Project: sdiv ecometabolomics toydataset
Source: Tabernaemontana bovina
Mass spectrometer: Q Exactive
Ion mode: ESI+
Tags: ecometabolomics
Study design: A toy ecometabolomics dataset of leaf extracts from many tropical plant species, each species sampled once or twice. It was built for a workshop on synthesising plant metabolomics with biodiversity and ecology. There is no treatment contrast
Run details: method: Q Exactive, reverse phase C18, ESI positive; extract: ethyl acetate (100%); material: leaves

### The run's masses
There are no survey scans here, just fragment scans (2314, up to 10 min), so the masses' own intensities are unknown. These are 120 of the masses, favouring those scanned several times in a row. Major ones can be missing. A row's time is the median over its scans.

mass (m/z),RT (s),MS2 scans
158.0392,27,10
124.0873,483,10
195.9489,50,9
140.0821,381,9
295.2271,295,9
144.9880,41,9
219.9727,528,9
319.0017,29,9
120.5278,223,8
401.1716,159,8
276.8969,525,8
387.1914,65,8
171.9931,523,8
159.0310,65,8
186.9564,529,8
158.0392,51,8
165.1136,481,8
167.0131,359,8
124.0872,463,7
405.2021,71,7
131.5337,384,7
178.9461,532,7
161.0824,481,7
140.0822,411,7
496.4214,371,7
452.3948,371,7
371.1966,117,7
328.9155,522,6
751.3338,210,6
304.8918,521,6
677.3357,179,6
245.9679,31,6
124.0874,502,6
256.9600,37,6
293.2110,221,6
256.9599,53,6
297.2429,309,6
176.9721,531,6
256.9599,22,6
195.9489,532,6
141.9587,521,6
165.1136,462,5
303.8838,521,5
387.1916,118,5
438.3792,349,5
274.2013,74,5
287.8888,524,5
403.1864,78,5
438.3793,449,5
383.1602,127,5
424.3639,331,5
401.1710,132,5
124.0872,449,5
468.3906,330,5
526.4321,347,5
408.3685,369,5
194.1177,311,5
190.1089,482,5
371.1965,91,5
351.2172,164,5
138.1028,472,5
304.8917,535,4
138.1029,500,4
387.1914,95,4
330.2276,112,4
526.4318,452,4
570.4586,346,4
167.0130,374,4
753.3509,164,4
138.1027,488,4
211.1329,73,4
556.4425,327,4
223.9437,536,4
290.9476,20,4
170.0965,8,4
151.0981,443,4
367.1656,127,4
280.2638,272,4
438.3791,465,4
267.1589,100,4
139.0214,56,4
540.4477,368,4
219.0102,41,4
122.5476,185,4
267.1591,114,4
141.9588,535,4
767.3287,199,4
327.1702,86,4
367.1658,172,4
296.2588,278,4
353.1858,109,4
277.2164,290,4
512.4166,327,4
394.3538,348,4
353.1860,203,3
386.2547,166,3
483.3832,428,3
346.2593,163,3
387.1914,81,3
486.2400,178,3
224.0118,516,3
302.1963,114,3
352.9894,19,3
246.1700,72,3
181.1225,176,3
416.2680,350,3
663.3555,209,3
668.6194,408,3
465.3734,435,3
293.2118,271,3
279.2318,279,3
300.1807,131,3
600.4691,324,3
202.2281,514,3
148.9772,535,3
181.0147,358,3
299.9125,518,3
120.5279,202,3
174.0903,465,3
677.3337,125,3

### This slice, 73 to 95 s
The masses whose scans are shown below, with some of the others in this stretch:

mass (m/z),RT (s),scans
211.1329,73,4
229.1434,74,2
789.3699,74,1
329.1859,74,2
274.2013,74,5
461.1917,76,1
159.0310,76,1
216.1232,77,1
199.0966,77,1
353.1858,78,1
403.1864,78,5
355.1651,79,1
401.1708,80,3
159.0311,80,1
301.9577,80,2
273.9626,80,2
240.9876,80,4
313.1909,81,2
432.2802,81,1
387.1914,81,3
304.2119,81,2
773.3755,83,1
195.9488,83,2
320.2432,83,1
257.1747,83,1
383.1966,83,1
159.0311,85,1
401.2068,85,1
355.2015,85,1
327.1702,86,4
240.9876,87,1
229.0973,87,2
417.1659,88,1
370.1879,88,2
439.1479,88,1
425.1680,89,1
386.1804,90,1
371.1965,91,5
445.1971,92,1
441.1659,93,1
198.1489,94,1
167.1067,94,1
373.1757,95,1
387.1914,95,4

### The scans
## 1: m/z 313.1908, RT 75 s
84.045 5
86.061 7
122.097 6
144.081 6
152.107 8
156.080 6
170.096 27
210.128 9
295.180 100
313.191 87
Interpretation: Composition C19H25N2O2+; not identified further.
Assigned peaks: 84.045 = C4H6NO+; 86.061 = C4H8NO+; 122.097 = C8H12N+ (loss of C11H13NO2); 144.081 = C10H10N+ (loss of C9H15NO2); 152.107 = C9H14NO+ (loss of C10H11NO); 156.080 = C11H10N+ (loss of C8H15NO2); 170.096 = C12H12N+ (loss of C7H13NO2); 210.128 = C15H16N+ (loss of C4H9NO2); 295.180 = C19H23N2O+ (loss of H2O); 313.191 = C19H25N2O2+ (precursor)

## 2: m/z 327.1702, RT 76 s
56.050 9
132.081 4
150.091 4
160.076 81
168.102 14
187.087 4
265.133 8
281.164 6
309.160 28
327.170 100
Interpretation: Composition C19H23N2O3+; not identified further.
Assigned peaks: 56.050 = C3H6N+; 132.081 = C9H10N+ (loss of C10H13NO3); 150.091 = C9H12NO+ (loss of C10H11NO2); 160.076 = C10H10NO+ (loss of C9H13NO2); 168.102 = C9H14NO2+ (loss of C10H9NO); 187.087 = C11H11N2O+ (loss of C8H12O2); 265.133 = C17H17N2O+ (loss of C2H6O2); 281.164 = C18H21N2O+ (loss of CH2O2); 309.160 = C19H21N2O2+ (loss of H2O); 327.170 = C19H23N2O3+ (precursor)

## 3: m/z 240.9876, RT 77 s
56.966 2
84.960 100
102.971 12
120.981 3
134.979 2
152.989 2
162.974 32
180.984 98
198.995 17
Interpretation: Reads as inorganic or metal-containing ion. A better scan would help confirm this.

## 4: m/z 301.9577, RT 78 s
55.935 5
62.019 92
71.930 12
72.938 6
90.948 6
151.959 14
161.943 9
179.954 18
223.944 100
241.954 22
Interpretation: Reads as inorganic or metal-containing ion.

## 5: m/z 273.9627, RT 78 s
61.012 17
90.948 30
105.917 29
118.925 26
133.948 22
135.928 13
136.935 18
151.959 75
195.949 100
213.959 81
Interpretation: Reads as inorganic or metal-containing ion.

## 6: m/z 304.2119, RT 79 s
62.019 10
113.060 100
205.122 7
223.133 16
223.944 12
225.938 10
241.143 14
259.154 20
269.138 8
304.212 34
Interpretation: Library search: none. Formula candidates: C15H30NO5+ 0.54. Assuming C15H30NO5+: fragments: 259.154 C13H23O5+, 223.133 C13H19O3+, 205.122 C13H17O2+, 113.060 C6H9O2+. Neutral losses: C2H7N to 259.154.

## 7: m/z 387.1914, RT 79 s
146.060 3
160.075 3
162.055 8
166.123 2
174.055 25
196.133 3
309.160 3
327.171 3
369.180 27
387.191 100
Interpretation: Composition C21H27N2O5+; not identified further.
Assigned peaks: 146.060 = C9H8NO+; 160.075 = C10H10NO+; 162.055 = C9H8NO2+; 166.123 = C10H16NO+; 174.055 = C10H8NO2+; 196.133 = C11H18NO2+ (loss of C10H9NO3); 309.160 = C19H21N2O2+ (loss of C2H6O3); 327.171 = C19H23N2O3+ (loss of C2H4O2); 369.180 = C21H25N2O4+ (loss of H2O); 387.191 = C21H27N2O5+ (precursor)

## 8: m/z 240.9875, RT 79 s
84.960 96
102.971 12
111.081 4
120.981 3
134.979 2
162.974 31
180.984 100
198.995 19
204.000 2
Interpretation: Reads as inorganic or metal-containing ion.

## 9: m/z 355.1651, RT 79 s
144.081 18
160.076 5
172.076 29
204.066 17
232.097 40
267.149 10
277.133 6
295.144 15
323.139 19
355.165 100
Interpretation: Likely formula C20H22N2O4 ([M+H]+, ion C20H23N2O4+).
Assigned peaks: 144.081 = C10H10N+; 160.076 = C10H10NO+ (loss of C10H13NO3); 172.076 = C11H10NO+ (loss of C9H13NO3); 204.066 = C11H10NO3+ (loss of C9H13NO); 232.097 = C13H14NO3+ (loss of C7H9NO); 267.149 = C17H19N2O+ (loss of C3H4O3); 277.133 = C18H17N2O+ (loss of C2H6O3); 295.144 = C18H19N2O2+ (loss of C2H4O2); 323.139 = C19H19N2O3+ (loss of CH4O); 355.165 = C20H23N2O4+ (precursor)

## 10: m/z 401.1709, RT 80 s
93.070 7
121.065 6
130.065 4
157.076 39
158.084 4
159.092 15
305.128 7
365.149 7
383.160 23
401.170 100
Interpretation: Likely formula C21H24N2O6 ([M+H]+, ion C21H25N2O6+).
Assigned peaks: 93.070 = C7H9+; 121.065 = C8H9O+; 130.065 = C9H8N+; 157.076 = C10H9N2+; 158.084 = C10H10N2+•; 159.092 = C10H11N2+; 305.128 = C19H17N2O2+; 365.149 = C21H21N2O4+ (loss of 2 H2O); 383.160 = C21H23N2O5+ (loss of H2O); 401.170 = C21H25N2O6+ (precursor)

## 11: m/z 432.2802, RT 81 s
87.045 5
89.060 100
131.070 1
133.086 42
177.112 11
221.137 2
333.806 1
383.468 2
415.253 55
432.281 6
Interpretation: Likely Nonaethylene glycol, OCCOCCOCCOCCOCCOCCOCCOCCOCCO (C18H38O10, [M+NH4]+).
Assigned peaks: 87.045 = C4H7O2+; 89.060 = C4H9O2+; 133.086 = C6H13O3+; 177.112 = C8H17O4+; 415.253 = C18H39O10+ (loss of NH3); 432.281 = C18H42NO10+ (precursor)
Structure candidates for C18H38O10 [M+NH4]+, most likely first: Nonaethylene glycol, OCCOCCOCCOCCOCCOCCOCCOCCOCCO, p=0.88; other, p=0.12

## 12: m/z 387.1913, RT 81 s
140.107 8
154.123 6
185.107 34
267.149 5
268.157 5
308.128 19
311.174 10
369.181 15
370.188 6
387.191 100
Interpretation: Composition C21H27N2O5+; not identified further.
Assigned peaks: 140.107 = C8H14NO+; 154.123 = C9H16NO+; 185.107 = C12H13N2+; 267.149 = C17H19N2O+ (loss of C4H8O4); 268.157 = C17H20N2O+•; 308.128 = C19H18NO3+; 369.181 = C21H25N2O4+ (loss of H2O); 370.188 = C21H26N2O4+•; 387.191 = C21H27N2O5+ (precursor)

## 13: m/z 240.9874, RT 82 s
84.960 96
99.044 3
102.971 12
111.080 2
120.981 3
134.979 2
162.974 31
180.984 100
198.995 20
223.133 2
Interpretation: Reads as inorganic or metal-containing ion.

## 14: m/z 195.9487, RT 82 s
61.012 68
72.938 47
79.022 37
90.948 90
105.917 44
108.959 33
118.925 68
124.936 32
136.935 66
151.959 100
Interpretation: Reads as inorganic or metal-containing ion.

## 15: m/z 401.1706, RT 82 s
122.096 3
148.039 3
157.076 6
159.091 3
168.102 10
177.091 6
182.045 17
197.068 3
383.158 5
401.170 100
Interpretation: Likely formula C21H24N2O6 ([M+H]+, ion C21H25N2O6+). A better scan would help confirm this.
Assigned peaks: 122.096 = C8H12N+; 148.039 = C8H6NO2+; 157.076 = C10H9N2+; 159.091 = C10H11N2+; 168.102 = C9H14NO2+; 177.091 = C11H13O2+; 182.045 = C8H8NO4+; 197.068 = C9H11NO4+•; 401.170 = C21H25N2O6+ (precursor)

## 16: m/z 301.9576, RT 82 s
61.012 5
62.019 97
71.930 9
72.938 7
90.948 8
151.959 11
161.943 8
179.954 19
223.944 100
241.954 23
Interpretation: Reads as inorganic or metal-containing ion.

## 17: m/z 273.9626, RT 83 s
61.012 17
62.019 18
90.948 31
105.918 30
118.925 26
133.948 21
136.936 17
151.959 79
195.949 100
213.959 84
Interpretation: Reads as inorganic or metal-containing ion.

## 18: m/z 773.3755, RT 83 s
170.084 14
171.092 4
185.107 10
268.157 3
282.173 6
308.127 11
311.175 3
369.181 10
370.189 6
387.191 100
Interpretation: Ion formula probably C42H53N4O10+. This ion alone may not settle the call.
Assigned peaks: 170.084 = C11H10N2+•; 185.107 = C12H13N2+; 369.181 = C21H25N2O4+; 370.189 = C18H28NO7+; 387.191 = C21H27N2O5+

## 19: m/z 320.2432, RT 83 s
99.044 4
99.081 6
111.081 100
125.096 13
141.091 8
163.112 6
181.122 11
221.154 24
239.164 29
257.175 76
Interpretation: Likely formula C16H30O5 ([M+NH4]+, ion C16H34NO5+).
Assigned peaks: 99.044 = C5H7O2+; 99.081 = C6H11O+; 111.081 = C7H11O+; 125.096 = C8H13O+; 141.091 = C8H13O2+; 163.112 = C11H15O+; 221.154 = C14H21O2+; 239.164 = C14H23O3+; 257.175 = C14H25O4+

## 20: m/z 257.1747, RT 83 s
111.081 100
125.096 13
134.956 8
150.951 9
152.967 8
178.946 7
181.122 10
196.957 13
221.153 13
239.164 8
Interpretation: Composition C14H25O4+; not identified further.
Assigned peaks: 111.081 = C7H11O+ (loss of C7H14O3); 125.096 = C8H13O+ (loss of C6H12O3); 181.122 = C11H17O2+ (loss of C3H8O2); 221.153 = C14H21O2+ (loss of 2 H2O); 239.164 = C14H23O3+ (loss of H2O)

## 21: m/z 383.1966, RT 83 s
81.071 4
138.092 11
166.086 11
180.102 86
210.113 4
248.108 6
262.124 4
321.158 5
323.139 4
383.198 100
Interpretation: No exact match. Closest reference: 16-Epivoacarpine, CC=C1CN2C3Cc4c([nH]c5ccccc45)C2(O)CC1C3(CO)C(=O)OC ([M+H]+ 369.1809), shifted by +14.0157 (+CH2). 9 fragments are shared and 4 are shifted. So [M+H]+ of C22H26N2O4. The formula is firmer than the structure.
Assigned peaks: 81.071 = C6H9+; 138.092 = C8H12NO+; 166.086 = C9H12NO2+; 180.102 = C10H14NO2+; 248.108 = C17H14NO+ (loss of C5H13NO3); 262.124 = C18H16NO+ (loss of C4H11NO3); 383.198 = C22H27N2O4+ (precursor)

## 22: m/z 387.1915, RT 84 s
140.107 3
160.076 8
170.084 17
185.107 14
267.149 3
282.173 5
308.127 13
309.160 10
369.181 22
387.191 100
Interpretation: Composition C21H27N2O5+; not identified further.
Assigned peaks: 140.107 = C8H14NO+; 160.076 = C10H10NO+; 170.084 = C11H10N2+•; 185.107 = C12H13N2+; 267.149 = C17H19N2O+ (loss of C4H8O4); 282.173 = C18H22N2O+•; 309.160 = C19H21N2O2+ (loss of C2H6O3); 369.181 = C21H25N2O4+ (loss of H2O); 387.191 = C21H27N2O5+ (precursor)

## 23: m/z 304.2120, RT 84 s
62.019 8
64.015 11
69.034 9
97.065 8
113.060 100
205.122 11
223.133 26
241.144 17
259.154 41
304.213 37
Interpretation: Ion formula probably C15H30NO5+. The call may need more than this one scan.
Assigned peaks: 69.034 = C4H5O+; 97.065 = C6H9O+; 113.060 = C6H9O2+ (loss of C9H21NO3); 205.122 = C13H17O2+; 223.133 = C13H19O3+; 241.144 = C13H21O4+; 259.154 = C13H23O5+ (loss of C2H7N); 304.213 = C15H30NO5+ (precursor)

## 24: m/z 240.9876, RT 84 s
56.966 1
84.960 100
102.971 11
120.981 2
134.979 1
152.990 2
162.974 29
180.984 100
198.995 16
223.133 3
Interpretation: Reads as inorganic or metal-containing ion. A better scan would help confirm this.

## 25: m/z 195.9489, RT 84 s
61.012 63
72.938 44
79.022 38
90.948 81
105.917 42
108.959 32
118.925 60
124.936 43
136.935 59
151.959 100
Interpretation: Reads as inorganic or metal-containing ion.

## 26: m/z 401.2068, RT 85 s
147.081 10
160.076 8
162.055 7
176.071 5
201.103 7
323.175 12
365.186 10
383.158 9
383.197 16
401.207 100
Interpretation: Likely formula C22H28N2O5 ([M+H]+, ion C22H29N2O5+).
Assigned peaks: 147.081 = C10H11O+; 160.076 = C10H10NO+; 162.055 = C9H8NO2+; 176.071 = C10H10NO2+; 201.103 = C12H13N2O+; 323.175 = C20H23N2O2+ (loss of C2H6O3); 365.186 = C22H25N2O3+ (loss of 2 H2O); 383.197 = C22H27N2O4+ (loss of H2O); 401.207 = C22H29N2O5+ (precursor)
Structure candidates for C22H28N2O5 [M+H]+, most likely first: Voacristine hydroxyindolenine, COC(=O)C12CC3CC(C(C)O)C1N(CCC1(O)C2=Nc2ccc(OC)cc21)C3, p=0.18; COC(=O)C12CC3CC(C(C)O)C1N(CCC21Nc2ccc(OC)cc2C1=O)C3, p=0.06; COC(=O)C12CC3CC(C(C)O)C1N(CCC21C(=O)Nc2cc(OC)ccc21)C3, p=0.06; CCC1CC2CC3(C(=O)OC)C4=Nc5ccc(OC)cc5C4(O)CCN(C2O)C13 (in silico), p=0.05; COC(=O)C12CC3CC(C(C)O)C1N(CCC21Nc2cc(OC)ccc2C1=O)C3, p=0.04; other, p=0.61

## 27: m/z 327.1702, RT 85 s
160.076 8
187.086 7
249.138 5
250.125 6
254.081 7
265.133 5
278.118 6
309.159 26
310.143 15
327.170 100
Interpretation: Composition C19H23N2O3+; not identified further. Possibly formed in the source.
Assigned peaks: 160.076 = C10H10NO+ (loss of C9H13NO2); 249.138 = C14H19NO3+•; 250.125 = C17H16NO+ (loss of C2H7NO2); 254.081 = C15H12NO3+ (loss of C4H11N); 265.133 = C17H17N2O+ (loss of C2H6O2); 278.118 = C18H16NO2+; 309.159 = C19H21N2O2+ (loss of H2O); 310.143 = C19H20NO3+ (loss of NH3); 327.170 = C19H23N2O3+ (precursor)

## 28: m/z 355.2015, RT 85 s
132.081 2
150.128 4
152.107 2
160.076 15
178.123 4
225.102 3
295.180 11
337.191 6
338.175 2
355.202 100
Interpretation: Composition C21H27N2O3+; not identified further.
Assigned peaks: 132.081 = C9H10N+; 150.128 = C10H16N+; 152.107 = C9H14NO+; 160.076 = C10H10NO+ (loss of C11H17NO2); 178.123 = C11H16NO+ (loss of C10H11NO2); 225.102 = C14H13N2O+ (loss of C7H14O2); 295.180 = C19H23N2O+ (loss of C2H4O2); 337.191 = C21H25N2O2+ (loss of H2O); 338.175 = C21H24NO3+ (loss of NH3); 355.202 = C21H27N2O3+ (precursor)

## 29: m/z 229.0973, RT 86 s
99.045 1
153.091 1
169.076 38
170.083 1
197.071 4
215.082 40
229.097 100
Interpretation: Ion formula probably C13H13N2O2+.
Assigned peaks: 169.076 = C11H9N2+ (loss of C2H4O2); 197.071 = C12H9N2O+ (loss of CH4O); 215.082 = C12H11N2O2+ (loss of CH2); 229.097 = C13H13N2O2+ (precursor)

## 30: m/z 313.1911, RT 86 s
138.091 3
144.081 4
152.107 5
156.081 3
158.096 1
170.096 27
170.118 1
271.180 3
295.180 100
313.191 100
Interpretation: Composition C19H25N2O2+; not identified further.
Assigned peaks: 144.081 = C10H10N+ (loss of C9H15NO2); 152.107 = C9H14NO+ (loss of C10H11NO); 170.096 = C12H12N+ (loss of C7H13NO2); 295.180 = C19H23N2O+ (loss of H2O); 313.191 = C19H25N2O2+ (precursor)

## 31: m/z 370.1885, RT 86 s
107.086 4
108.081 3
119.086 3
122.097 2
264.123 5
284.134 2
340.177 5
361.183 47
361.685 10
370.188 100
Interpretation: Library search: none. Formula: undetermined. Small ions: 119.086 C9H11+, 108.081 C7H10N+, 107.086 C8H11+.

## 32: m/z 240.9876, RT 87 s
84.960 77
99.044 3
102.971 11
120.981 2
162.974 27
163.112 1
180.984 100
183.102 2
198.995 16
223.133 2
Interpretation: Reads as inorganic or metal-containing ion.

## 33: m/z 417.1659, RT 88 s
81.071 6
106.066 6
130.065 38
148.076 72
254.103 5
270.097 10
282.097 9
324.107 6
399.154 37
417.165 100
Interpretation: Ion formula probably C21H25N2O7+.
Assigned peaks: 81.071 = C6H9+; 106.066 = C7H8N+; 130.065 = C9H8N+; 148.076 = C9H10NO+; 254.103 = C12H16NO5+ (loss of C9H9NO2); 270.097 = C12H16NO6+ (loss of C9H9NO); 282.097 = C13H16NO6+ (loss of C8H9NO); 324.107 = C15H18NO7+ (loss of C6H7N); 399.154 = C21H23N2O6+ (loss of H2O); 417.165 = C21H25N2O7+ (precursor)

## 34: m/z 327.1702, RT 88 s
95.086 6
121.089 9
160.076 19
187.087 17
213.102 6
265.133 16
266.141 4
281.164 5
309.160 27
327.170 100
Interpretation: Likely formula C19H22N2O3 ([M+H]+, ion C19H23N2O3+).
Assigned peaks: 95.086 = C7H11+; 121.089 = C8H11N+•; 160.076 = C10H10NO+ (loss of C9H13NO2); 187.087 = C11H11N2O+ (loss of C8H12O2); 213.102 = C13H13N2O+ (loss of C6H10O2); 265.133 = C17H17N2O+ (loss of C2H6O2); 266.141 = C17H18N2O+•; 281.164 = C18H21N2O+ (loss of CH2O2); 309.160 = C19H21N2O2+ (loss of H2O); 327.170 = C19H23N2O3+ (precursor)
Structure candidates for C19H22N2O3 [M+H]+, most likely first: CCC12CC(CC(=O)O1)C1N(CCC13C(=O)Nc1ccccc13)C2, p=0.28; other, p=0.72

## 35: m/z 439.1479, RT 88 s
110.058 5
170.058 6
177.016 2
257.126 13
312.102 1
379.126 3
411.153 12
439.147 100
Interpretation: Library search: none. Formula candidates: C21H24N2NaO7+ 0.24. Neutral losses: CO to 411.153, C2H4O2 to 379.126.

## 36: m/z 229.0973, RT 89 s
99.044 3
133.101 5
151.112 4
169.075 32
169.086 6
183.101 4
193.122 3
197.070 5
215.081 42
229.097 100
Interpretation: Ion formula probably C13H13N2O2+.
Assigned peaks: 99.044 = C5H7O2+ (loss of C8H6N2); 133.101 = C10H13+ (loss of C3N2O2); 197.070 = C12H9N2O+ (loss of CH4O); 215.081 = C12H11N2O2+ (loss of CH2); 229.097 = C13H13N2O2+ (precursor)
Structure candidates for C13H12N2O2 [M+H]+, most likely first: methyl 4,9-dihydro-3H-pyrido[3,4-b]indole-1-carboxylate, COC(=O)C1=NCCc2c1[nH]c1ccccc21, p=0.16; other, p=0.84

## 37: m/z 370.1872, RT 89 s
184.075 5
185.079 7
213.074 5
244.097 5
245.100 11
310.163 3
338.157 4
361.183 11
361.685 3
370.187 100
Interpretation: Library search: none. Formula: undetermined.

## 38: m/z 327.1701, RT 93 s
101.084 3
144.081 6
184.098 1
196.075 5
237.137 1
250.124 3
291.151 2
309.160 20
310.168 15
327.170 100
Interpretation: Likely formula C19H22N2O3 ([M+H]+, ion C19H23N2O3+).
Assigned peaks: 144.081 = C10H10N+ (loss of C9H13NO3); 184.098 = C9H14NO3+ (loss of C10H9N); 250.124 = C17H16NO+ (loss of C2H7NO2); 291.151 = C19H19N2O+ (loss of 2 H2O); 309.160 = C19H21N2O2+ (loss of H2O); 310.168 = C19H22N2O2+•; 327.170 = C19H23N2O3+ (precursor)
Structure candidates for C19H22N2O3 [M+H]+, most likely first: CCC12CC(=O)c3[nH]c4ccccc4c3CC[N+]([O-])(CC3OC31)C2 (in silico), p=0.08; O=C1CC2(CCO)CCC[N+]3([O-])CCc4c(n1c1ccccc41)C23 (in silico), p=0.03; other, p=0.89

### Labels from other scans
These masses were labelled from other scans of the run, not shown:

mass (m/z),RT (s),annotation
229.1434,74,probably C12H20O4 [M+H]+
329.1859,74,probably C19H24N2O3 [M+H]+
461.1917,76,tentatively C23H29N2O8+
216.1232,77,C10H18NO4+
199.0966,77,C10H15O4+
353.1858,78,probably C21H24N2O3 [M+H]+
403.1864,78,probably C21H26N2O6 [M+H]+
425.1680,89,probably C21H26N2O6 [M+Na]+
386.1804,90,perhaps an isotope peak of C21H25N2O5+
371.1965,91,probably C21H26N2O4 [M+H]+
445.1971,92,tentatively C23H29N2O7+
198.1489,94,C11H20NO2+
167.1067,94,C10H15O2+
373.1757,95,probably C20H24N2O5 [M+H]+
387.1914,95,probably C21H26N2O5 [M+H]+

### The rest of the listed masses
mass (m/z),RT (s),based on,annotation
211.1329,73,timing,probably [M+H-H2O]+ of the molecule that gives 229.1434 (C12H20O4)
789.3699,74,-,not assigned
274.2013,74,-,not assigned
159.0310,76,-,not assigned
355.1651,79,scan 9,probably C20H22N2O4 [M+H]+
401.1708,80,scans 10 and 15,probably C21H24N2O6 [M+H]+
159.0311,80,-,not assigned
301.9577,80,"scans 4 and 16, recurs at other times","probably an inorganic or metal-containing ion (perhaps background, or a peak's tail)"
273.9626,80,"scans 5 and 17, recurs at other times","probably an inorganic or metal-containing ion (perhaps background, or a peak's tail)"
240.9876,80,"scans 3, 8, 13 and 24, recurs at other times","probably an inorganic or metal-containing ion (perhaps background, or a peak's tail)"
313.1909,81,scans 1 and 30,C19H25N2O2+
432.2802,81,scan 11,"likely Nonaethylene glycol, C18H38O10 [M+NH4]+, usually a lab contaminant"
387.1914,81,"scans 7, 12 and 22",C21H27N2O5+
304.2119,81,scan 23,tentatively C15H30NO5+
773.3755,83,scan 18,tentatively C42H53N4O10+
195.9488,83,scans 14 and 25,probably an inorganic or metal-containing ion
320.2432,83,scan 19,probably C16H30O5 [M+NH4]+
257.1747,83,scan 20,C14H25O4+
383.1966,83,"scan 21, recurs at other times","probably C22H26N2O4 [M+H]+ (perhaps background, or a peak's tail)"
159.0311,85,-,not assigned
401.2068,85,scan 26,probably C22H28N2O5 [M+H]+
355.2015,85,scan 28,C21H27N2O3+
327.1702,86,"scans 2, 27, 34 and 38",probably C19H22N2O3 [M+H]+
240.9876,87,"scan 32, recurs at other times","probably an inorganic or metal-containing ion (perhaps background, or a peak's tail)"
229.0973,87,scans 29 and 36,tentatively C13H13N2O2+
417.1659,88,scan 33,tentatively C21H25N2O7+
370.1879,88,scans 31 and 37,not assigned
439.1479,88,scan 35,not assigned
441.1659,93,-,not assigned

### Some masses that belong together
- At 74 s, 2 masses probably come from one molecule, C12H20O4: 229.1434 [M+H]+ and 211.1329 [M+H-H2O]+.